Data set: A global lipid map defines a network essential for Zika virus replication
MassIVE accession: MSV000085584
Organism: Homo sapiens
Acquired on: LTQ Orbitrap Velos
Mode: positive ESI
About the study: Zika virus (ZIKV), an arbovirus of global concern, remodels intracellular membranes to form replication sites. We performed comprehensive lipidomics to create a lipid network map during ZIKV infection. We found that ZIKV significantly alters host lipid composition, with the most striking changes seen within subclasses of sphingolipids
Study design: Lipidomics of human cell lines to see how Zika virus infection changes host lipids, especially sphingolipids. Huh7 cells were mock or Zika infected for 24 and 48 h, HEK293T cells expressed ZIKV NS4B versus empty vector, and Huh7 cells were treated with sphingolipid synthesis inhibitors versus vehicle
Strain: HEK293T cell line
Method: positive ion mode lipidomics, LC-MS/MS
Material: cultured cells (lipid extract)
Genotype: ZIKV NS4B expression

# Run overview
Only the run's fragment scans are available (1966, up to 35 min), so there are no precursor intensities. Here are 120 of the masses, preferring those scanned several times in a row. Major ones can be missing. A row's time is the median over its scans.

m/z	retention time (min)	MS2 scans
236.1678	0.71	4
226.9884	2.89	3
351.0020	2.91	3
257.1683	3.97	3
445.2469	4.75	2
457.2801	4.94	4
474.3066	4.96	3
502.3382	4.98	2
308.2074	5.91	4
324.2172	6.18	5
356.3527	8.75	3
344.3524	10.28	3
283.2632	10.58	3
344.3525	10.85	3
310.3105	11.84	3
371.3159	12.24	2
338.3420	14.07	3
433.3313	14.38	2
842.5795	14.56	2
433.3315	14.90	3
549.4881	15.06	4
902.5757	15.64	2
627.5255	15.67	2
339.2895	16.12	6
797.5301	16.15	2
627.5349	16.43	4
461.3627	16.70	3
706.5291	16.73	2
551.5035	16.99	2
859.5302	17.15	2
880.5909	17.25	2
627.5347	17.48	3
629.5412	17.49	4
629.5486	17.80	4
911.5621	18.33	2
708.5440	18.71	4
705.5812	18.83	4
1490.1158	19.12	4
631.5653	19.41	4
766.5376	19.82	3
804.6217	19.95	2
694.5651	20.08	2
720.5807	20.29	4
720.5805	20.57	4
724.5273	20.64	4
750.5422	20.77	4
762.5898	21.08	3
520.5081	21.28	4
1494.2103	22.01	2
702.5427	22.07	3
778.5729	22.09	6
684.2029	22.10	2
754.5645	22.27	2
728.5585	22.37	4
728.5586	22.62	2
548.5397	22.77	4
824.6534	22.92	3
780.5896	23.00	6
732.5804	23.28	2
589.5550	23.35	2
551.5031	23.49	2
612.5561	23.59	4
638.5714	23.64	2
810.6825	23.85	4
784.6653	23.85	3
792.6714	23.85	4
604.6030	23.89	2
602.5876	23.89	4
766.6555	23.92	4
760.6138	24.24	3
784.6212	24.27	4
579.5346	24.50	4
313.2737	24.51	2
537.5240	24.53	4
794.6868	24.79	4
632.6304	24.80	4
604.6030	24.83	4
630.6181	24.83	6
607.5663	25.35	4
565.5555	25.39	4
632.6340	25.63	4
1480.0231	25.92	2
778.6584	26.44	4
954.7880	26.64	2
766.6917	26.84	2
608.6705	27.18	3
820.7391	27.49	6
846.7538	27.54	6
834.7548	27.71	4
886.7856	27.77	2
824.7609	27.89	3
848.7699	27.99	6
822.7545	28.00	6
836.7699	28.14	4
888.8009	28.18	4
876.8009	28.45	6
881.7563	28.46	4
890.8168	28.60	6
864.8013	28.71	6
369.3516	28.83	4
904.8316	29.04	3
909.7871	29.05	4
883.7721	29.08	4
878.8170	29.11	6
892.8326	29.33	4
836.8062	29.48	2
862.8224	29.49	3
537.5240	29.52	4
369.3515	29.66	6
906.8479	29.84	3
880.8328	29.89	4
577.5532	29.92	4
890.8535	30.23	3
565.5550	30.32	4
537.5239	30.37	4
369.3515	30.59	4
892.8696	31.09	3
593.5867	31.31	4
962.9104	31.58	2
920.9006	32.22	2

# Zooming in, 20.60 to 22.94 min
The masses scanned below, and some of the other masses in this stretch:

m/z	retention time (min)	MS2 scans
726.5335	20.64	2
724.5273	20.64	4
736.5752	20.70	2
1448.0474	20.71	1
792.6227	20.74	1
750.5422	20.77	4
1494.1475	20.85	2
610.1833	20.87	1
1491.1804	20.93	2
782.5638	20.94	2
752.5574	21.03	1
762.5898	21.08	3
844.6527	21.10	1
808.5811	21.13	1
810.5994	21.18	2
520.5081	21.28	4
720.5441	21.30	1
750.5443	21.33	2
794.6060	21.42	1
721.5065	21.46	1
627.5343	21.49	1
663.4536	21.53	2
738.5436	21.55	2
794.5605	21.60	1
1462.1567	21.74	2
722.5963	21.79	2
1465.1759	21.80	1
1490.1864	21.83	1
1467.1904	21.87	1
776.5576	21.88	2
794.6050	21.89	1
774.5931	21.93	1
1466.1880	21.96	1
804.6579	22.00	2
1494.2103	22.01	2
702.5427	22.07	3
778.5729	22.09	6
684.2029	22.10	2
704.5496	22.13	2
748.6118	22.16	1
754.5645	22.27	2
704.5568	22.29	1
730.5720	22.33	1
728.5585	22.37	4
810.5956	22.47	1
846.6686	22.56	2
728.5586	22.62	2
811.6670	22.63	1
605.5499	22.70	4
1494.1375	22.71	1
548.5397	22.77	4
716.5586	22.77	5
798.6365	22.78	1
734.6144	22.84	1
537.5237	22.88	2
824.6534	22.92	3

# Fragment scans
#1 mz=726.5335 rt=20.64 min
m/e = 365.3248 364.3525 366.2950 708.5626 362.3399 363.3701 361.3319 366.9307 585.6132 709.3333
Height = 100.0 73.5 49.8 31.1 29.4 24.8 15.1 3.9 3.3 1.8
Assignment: Ion formula probably C41H75NO7P+. The selected precursor is its M+2 isotope peak.

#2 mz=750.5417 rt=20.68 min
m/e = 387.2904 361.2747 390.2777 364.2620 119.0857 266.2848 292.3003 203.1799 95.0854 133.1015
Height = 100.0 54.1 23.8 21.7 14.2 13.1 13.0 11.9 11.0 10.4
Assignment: Ion formula C43H77NO7P+; adduct and structure open. Estimated probability 1.00. Likely class: Glycerophospholipids.
Assigned peaks:
  390.2777 = C20H41NO4P+
  387.2904 = C25H39O3+
  364.2620 = C18H39NO4P+
  361.2747 = C23H37O3+
  292.3003 = C20H38N+
  266.2848 = C18H36N+
  203.1799 = C15H23+
  133.1015 = C10H13+
  119.0857 = C9H11+
  95.0854 = C7H11+

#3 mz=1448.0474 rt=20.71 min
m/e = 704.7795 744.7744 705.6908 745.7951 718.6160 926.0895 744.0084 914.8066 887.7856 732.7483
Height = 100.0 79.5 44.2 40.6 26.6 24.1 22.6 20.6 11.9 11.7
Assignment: Ion formula probably C82H149N2O14P2+. This ion alone may not settle the call. Much of the strong signal is not assigned to this ion.

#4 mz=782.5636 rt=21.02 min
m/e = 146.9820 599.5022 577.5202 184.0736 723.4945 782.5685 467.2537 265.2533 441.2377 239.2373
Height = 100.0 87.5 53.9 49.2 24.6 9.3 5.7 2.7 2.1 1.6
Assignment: Lipid PC 34:1 (C42H82NO8P, [M+Na]+); chains and positions are not fixed. Estimated probability 0.97.
Assigned peaks:
  782.5685 = C42H82NNaO8P+ (precursor)
  723.4945 = C39H73NaO8P+ (C3H9N lost)
  577.5202 = C37H69O4+
  467.2537 = C23H41NaO6P+
  146.9820 = C2H5NaO4P+

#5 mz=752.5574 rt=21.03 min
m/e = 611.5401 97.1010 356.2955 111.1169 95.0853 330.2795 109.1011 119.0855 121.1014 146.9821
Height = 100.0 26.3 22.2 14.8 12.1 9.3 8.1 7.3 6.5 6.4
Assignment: Lipid PE O-38:5 (C43H78NO7P, [M+H]+); chains and positions are not fixed. Estimated probability 0.91.
Assigned peaks:
  611.5401 = C41H71O3+ (C2H8NO4P lost)
  356.2955 = C24H38NO+
  330.2795 = C22H36NO+
  121.1014 = C9H13+
  119.0855 = C9H11+
  111.1169 = C8H15+
  109.1011 = C8H13+
  97.1010 = C7H13+
  95.0853 = C7H11+

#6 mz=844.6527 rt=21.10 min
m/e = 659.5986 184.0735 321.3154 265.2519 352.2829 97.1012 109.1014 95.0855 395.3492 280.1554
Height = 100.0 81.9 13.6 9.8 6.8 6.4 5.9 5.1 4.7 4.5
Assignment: Small ions: 109.1014 C8H13+, 97.1012 C7H13+, 95.0855 C7H11+.

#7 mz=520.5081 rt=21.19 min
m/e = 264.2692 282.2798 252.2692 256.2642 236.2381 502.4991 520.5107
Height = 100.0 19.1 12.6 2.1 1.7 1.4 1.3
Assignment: Fragments are those of a ceramide. Mass fits Cer 18:1;O2/16:0, C34H67NO3, as [M+H-H2O]+.
Assigned peaks:
  520.5107 = C34H66NO2+ (precursor)
  282.2798 = C18H36NO+
  264.2692 = C18H34N+
  252.2692 = C17H34N+

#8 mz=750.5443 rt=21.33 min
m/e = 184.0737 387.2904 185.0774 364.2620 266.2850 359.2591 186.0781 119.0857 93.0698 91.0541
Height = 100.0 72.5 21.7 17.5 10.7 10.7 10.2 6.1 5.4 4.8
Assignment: Ion formula C43H77NO7P+; adduct and structure open. Estimated probability 0.95. Likely class: Glycerophospholipids.
Assigned peaks:
  387.2904 = C25H39O3+
  364.2620 = C18H39NO4P+
  359.2591 = C23H35O3+
  266.2850 = C18H36N+
  184.0737 = C5H15NO4P+
  119.0857 = C9H11+
  93.0698 = C7H9+
  91.0541 = C7H7+

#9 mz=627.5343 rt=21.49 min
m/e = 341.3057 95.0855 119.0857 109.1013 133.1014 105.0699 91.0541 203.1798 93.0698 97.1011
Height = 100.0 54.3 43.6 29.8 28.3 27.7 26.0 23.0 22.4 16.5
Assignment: Likely formula C41H72O5 ([M+H-H2O]+, ion C41H71O4+). Estimated probability 0.95. Likely class: Glycerolipids.
Assigned peaks:
  341.3057 = C21H41O3+
  203.1798 = C15H23+
  133.1014 = C10H13+
  119.0857 = C9H11+
  109.1013 = C8H13+
  105.0699 = C8H9+
  97.1011 = C7H13+
  95.0855 = C7H11+
  93.0698 = C7H9+
  91.0541 = C7H7+

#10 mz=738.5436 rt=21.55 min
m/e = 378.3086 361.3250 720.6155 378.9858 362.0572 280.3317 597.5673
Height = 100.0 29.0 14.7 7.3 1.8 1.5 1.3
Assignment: Ion formula C42H77NO7P+; adduct and structure open. This scan alone may not settle the call. Much of the strong signal is not assigned to this ion.

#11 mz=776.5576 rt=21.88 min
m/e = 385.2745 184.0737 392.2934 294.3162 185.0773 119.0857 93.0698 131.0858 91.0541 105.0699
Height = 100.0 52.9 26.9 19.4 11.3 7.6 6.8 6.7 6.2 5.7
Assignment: Ion formula C45H79NO7P+; adduct and structure open. Estimated probability 1.00. Likely class: Glycerophospholipids.
Assigned peaks:
  392.2934 = C20H43NO4P+
  385.2745 = C25H37O3+
  294.3162 = C20H40N+
  184.0737 = C5H15NO4P+
  131.0858 = C10H11+
  119.0857 = C9H11+
  105.0699 = C8H9+
  93.0698 = C7H9+
  91.0541 = C7H7+

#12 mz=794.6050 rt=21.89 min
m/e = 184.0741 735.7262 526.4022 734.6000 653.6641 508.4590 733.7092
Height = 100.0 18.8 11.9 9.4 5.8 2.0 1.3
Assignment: [M+H]+ of PC O-38:5, C46H84NO7P (rule-based lipid annotation).
Assigned peaks:
  526.4022 = C30H57NO4P+
  184.0741 = C5H15NO4P+

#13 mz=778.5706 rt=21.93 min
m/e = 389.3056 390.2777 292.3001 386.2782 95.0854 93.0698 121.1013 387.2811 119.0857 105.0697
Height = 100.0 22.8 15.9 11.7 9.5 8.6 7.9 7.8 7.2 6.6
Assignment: Ion formula C45H81NO7P+; adduct and structure open. Estimated probability 0.96. Likely class: Glycerophospholipids.
Assigned peaks:
  390.2777 = C20H41NO4P+
  389.3056 = C25H41O3+
  292.3001 = C20H38N+
  121.1013 = C9H13+
  119.0857 = C9H11+
  105.0697 = C8H9+
  95.0854 = C7H11+
  93.0698 = C7H9+

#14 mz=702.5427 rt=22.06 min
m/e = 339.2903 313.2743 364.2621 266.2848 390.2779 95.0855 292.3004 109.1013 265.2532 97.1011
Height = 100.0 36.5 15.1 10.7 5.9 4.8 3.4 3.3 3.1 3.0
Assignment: Ion formula C39H77NO7P+; adduct and structure open. Estimated probability 0.99. Likely class: Glycerophospholipids.
Assigned peaks:
  390.2779 = C20H41NO4P+
  364.2621 = C18H39NO4P+
  339.2903 = C21H39O3+
  313.2743 = C19H37O3+
  266.2848 = C18H36N+
  95.0855 = C7H11+

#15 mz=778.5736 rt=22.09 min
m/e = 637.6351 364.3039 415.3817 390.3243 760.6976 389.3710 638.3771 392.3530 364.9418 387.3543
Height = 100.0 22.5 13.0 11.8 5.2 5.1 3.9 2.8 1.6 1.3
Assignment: Ion formula C45H81NO7P+; adduct and structure open. This scan alone may not settle the call. Much of the strong signal is not assigned to this ion.

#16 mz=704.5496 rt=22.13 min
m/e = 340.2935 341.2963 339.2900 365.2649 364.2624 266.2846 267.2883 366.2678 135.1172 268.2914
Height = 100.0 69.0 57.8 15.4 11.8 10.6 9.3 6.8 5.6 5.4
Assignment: Ion formula probably C39H77NO7P+. The selected precursor is its M+2 isotope peak. Estimated probability 0.54.

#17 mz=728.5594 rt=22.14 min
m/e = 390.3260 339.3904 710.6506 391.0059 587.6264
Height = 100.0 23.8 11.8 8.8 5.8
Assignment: Ion formula C41H79NO7P+; adduct and structure open. Estimated probability 0.98. Likely class: Glycerophospholipids. This scan alone may not settle the call.

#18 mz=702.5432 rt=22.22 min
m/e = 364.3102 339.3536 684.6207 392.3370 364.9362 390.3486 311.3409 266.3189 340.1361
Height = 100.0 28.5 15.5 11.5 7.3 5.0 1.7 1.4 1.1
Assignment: Ion formula probably C39H77NO7P+. This scan alone may not settle the call. Estimated probability 0.78.

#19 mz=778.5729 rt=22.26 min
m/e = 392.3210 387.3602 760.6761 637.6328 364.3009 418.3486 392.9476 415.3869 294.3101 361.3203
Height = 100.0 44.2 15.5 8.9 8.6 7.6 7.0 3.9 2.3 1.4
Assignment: Ion formula C45H81NO7P+; adduct and structure open. Estimated probability 0.98. Likely class: Glycerophospholipids. This scan alone may not settle the call.
Assigned peaks:
  418.3486 = C30H44N+
  364.3009 = C26H38N+

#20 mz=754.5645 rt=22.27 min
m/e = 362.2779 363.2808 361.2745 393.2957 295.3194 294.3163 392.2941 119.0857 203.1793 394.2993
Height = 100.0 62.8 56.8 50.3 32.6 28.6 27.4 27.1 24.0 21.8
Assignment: Small ions: 119.0857 C9H11+.

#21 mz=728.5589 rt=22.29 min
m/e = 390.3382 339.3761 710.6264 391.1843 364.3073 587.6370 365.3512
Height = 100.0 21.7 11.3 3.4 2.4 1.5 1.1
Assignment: Likely the lipid PE 36:1 (C41H80NO8P, [M+H-H2O]+). Estimated probability 0.72.
Assigned peaks:
  390.3382 = C25H44NO2+

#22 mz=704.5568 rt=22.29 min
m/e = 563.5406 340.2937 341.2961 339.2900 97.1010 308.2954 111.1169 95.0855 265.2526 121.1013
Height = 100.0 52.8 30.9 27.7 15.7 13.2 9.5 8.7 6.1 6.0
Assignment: Likely formula C39H78NO7P ([M+H]+, ion C39H79NO7P+). Estimated probability 0.97. Likely class: Glycerophospholipids.
Assigned peaks:
  563.5406 = C37H71O3+ (C2H8NO4P lost)
  339.2900 = C21H39O3+
  308.2954 = C20H38NO+
  265.2526 = C18H33O+
  121.1013 = C9H13+
  111.1169 = C8H15+
  97.1010 = C7H13+
  95.0855 = C7H11+

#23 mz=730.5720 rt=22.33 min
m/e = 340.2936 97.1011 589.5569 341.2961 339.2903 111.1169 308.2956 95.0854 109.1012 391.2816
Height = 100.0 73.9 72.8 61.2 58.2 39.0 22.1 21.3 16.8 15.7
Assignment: Small ions: 111.1169 C8H15+, 109.1012 C8H13+, 97.1011 C7H13+, 95.0854 C7H11+.

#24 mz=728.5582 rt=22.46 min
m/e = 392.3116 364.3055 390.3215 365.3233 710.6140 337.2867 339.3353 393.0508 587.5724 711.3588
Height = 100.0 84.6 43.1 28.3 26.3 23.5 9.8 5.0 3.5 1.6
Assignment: Ion formula probably C41H79NO7P+. This scan alone may not settle the call.

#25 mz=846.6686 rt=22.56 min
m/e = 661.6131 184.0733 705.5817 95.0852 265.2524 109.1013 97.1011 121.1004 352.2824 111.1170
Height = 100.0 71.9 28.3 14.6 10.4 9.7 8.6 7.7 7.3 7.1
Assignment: Small ions: 111.1170 C8H15+, 109.1013 C8H13+, 97.1011 C7H13+, 95.0852 C7H11+.

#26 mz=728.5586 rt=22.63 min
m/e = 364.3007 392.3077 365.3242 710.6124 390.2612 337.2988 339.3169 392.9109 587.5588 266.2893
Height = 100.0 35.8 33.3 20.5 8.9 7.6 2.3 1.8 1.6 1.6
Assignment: Ion formula probably C41H79NO7P+. Estimated probability 0.64.
Assigned peaks:
  364.3007 = C26H38N+

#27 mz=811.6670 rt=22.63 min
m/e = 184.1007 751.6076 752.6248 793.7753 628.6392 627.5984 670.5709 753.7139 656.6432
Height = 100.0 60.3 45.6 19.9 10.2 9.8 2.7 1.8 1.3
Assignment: Ion formula probably C47H92N2O6P+. This scan alone may not settle the call.

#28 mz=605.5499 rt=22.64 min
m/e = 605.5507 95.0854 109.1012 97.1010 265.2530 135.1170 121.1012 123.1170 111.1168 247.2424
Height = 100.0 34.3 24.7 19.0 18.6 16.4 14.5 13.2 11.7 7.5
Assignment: Likely formula C39H74O5 ([M+H-H2O]+, ion C39H73O4+). Estimated probability 0.95. Likely class: Glycerolipids.
Assigned peaks:
  605.5507 = C39H73O4+ (precursor)
  265.2530 = C18H33O+
  247.2424 = C18H31+
  135.1170 = C10H15+
  123.1170 = C9H15+
  121.1012 = C9H13+
  111.1168 = C8H15+
  109.1012 = C8H13+
  97.1010 = C7H13+
  95.0854 = C7H11+

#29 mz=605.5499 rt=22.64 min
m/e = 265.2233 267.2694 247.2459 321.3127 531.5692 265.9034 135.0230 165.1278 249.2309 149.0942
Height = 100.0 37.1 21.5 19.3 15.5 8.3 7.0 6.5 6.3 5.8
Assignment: Ion formula probably C39H73O4+.

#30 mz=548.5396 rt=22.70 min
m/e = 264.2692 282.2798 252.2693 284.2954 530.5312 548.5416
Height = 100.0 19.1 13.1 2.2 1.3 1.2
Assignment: Level 3: Cer 18:1;O2/18:0 | C36H71NO3 | [M+H-H2O]+. Double-bond positions are not determined.
Assigned peaks:
  548.5416 = C36H70NO2+ (precursor)
  282.2798 = C18H36NO+
  264.2692 = C18H34N+
  252.2693 = C17H34N+

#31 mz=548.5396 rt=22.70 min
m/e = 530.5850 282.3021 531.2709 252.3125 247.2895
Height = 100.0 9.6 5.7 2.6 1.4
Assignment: Ion formula C36H70NO2+; adduct and structure open. This scan alone may not settle the call. Much of the strong signal is not assigned to this ion.

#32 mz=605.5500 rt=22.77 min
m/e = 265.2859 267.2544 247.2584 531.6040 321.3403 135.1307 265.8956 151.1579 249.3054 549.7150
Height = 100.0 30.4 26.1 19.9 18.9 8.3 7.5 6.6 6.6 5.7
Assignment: Ion formula C39H73O4+; adduct and structure open. This scan alone may not settle the call. Much of the strong signal is not assigned to this ion.

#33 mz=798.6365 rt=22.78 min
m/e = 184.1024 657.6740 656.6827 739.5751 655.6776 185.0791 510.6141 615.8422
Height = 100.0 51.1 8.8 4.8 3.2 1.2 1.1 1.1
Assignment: Ion formula probably C46H89NO7P+.

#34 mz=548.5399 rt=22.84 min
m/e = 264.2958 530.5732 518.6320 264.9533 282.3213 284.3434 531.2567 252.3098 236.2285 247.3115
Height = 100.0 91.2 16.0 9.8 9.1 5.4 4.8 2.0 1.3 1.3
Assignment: Ion formula C36H70NO2+; adduct and structure open. This scan alone may not settle the call. Much of the strong signal is not assigned to this ion.

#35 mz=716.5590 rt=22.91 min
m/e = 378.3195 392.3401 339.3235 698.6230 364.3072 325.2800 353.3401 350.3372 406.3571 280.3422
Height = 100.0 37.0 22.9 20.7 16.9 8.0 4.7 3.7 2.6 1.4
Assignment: Ion formula C40H79NO7P+; adduct and structure open. This scan alone may not settle the call.

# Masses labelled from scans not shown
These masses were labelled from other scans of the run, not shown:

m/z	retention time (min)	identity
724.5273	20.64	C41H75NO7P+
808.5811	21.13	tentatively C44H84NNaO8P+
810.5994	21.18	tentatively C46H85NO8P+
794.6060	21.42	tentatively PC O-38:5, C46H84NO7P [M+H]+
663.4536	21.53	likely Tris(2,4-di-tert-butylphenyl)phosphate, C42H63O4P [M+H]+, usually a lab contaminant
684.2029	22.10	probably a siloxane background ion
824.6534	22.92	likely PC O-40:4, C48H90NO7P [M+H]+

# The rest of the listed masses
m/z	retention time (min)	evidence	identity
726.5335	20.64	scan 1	perhaps an isotope peak of C41H75NO7P+
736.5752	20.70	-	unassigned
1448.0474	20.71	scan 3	tentatively C82H149N2O14P2+ (the spectrum may be mixed)
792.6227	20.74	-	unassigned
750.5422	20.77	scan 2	C43H77NO7P+
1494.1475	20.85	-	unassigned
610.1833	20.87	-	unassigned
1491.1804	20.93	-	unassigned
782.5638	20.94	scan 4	PC 34:1, C42H82NO8P [M+Na]+
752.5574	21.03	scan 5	PE O-38:5, C43H78NO7P [M+H]+
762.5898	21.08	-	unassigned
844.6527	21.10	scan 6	unassigned
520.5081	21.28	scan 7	Cer 18:1;O2/16:0, C34H67NO3 [M+H-H2O]+
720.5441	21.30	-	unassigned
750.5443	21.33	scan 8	C43H77NO7P+
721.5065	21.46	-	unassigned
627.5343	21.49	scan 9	probably C41H72O5 [M+H-H2O]+
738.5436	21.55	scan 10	probably C42H77NO7P+ (the spectrum may be mixed)
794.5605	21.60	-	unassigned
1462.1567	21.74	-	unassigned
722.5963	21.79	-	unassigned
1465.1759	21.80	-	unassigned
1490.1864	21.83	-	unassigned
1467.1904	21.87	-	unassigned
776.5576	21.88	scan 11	C45H79NO7P+
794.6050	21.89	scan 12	PC O-38:5, C46H84NO7P [M+H]+
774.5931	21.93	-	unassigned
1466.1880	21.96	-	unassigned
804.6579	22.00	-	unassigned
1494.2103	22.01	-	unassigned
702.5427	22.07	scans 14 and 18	C39H77NO7P+
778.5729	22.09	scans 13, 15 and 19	C45H81NO7P+
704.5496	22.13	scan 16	perhaps an isotope peak of C39H77NO7P+
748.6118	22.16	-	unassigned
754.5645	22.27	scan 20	unassigned
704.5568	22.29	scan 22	probably C39H78NO7P [M+H]+
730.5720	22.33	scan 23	unassigned
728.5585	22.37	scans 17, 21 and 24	likely PE 36:1, C41H80NO8P [M+H-H2O]+
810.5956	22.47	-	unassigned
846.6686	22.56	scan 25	unassigned
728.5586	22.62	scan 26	tentatively C41H79NO7P+
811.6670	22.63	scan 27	tentatively C47H92N2O6P+
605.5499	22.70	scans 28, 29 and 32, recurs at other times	probably C39H74O5 [M+H-H2O]+ (perhaps background, or a peak's tail)
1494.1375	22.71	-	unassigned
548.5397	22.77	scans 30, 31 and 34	Cer 18:1;O2/18:0, C36H71NO3 [M+H-H2O]+
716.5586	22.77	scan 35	probably C40H79NO7P+
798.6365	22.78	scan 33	tentatively C46H89NO7P+
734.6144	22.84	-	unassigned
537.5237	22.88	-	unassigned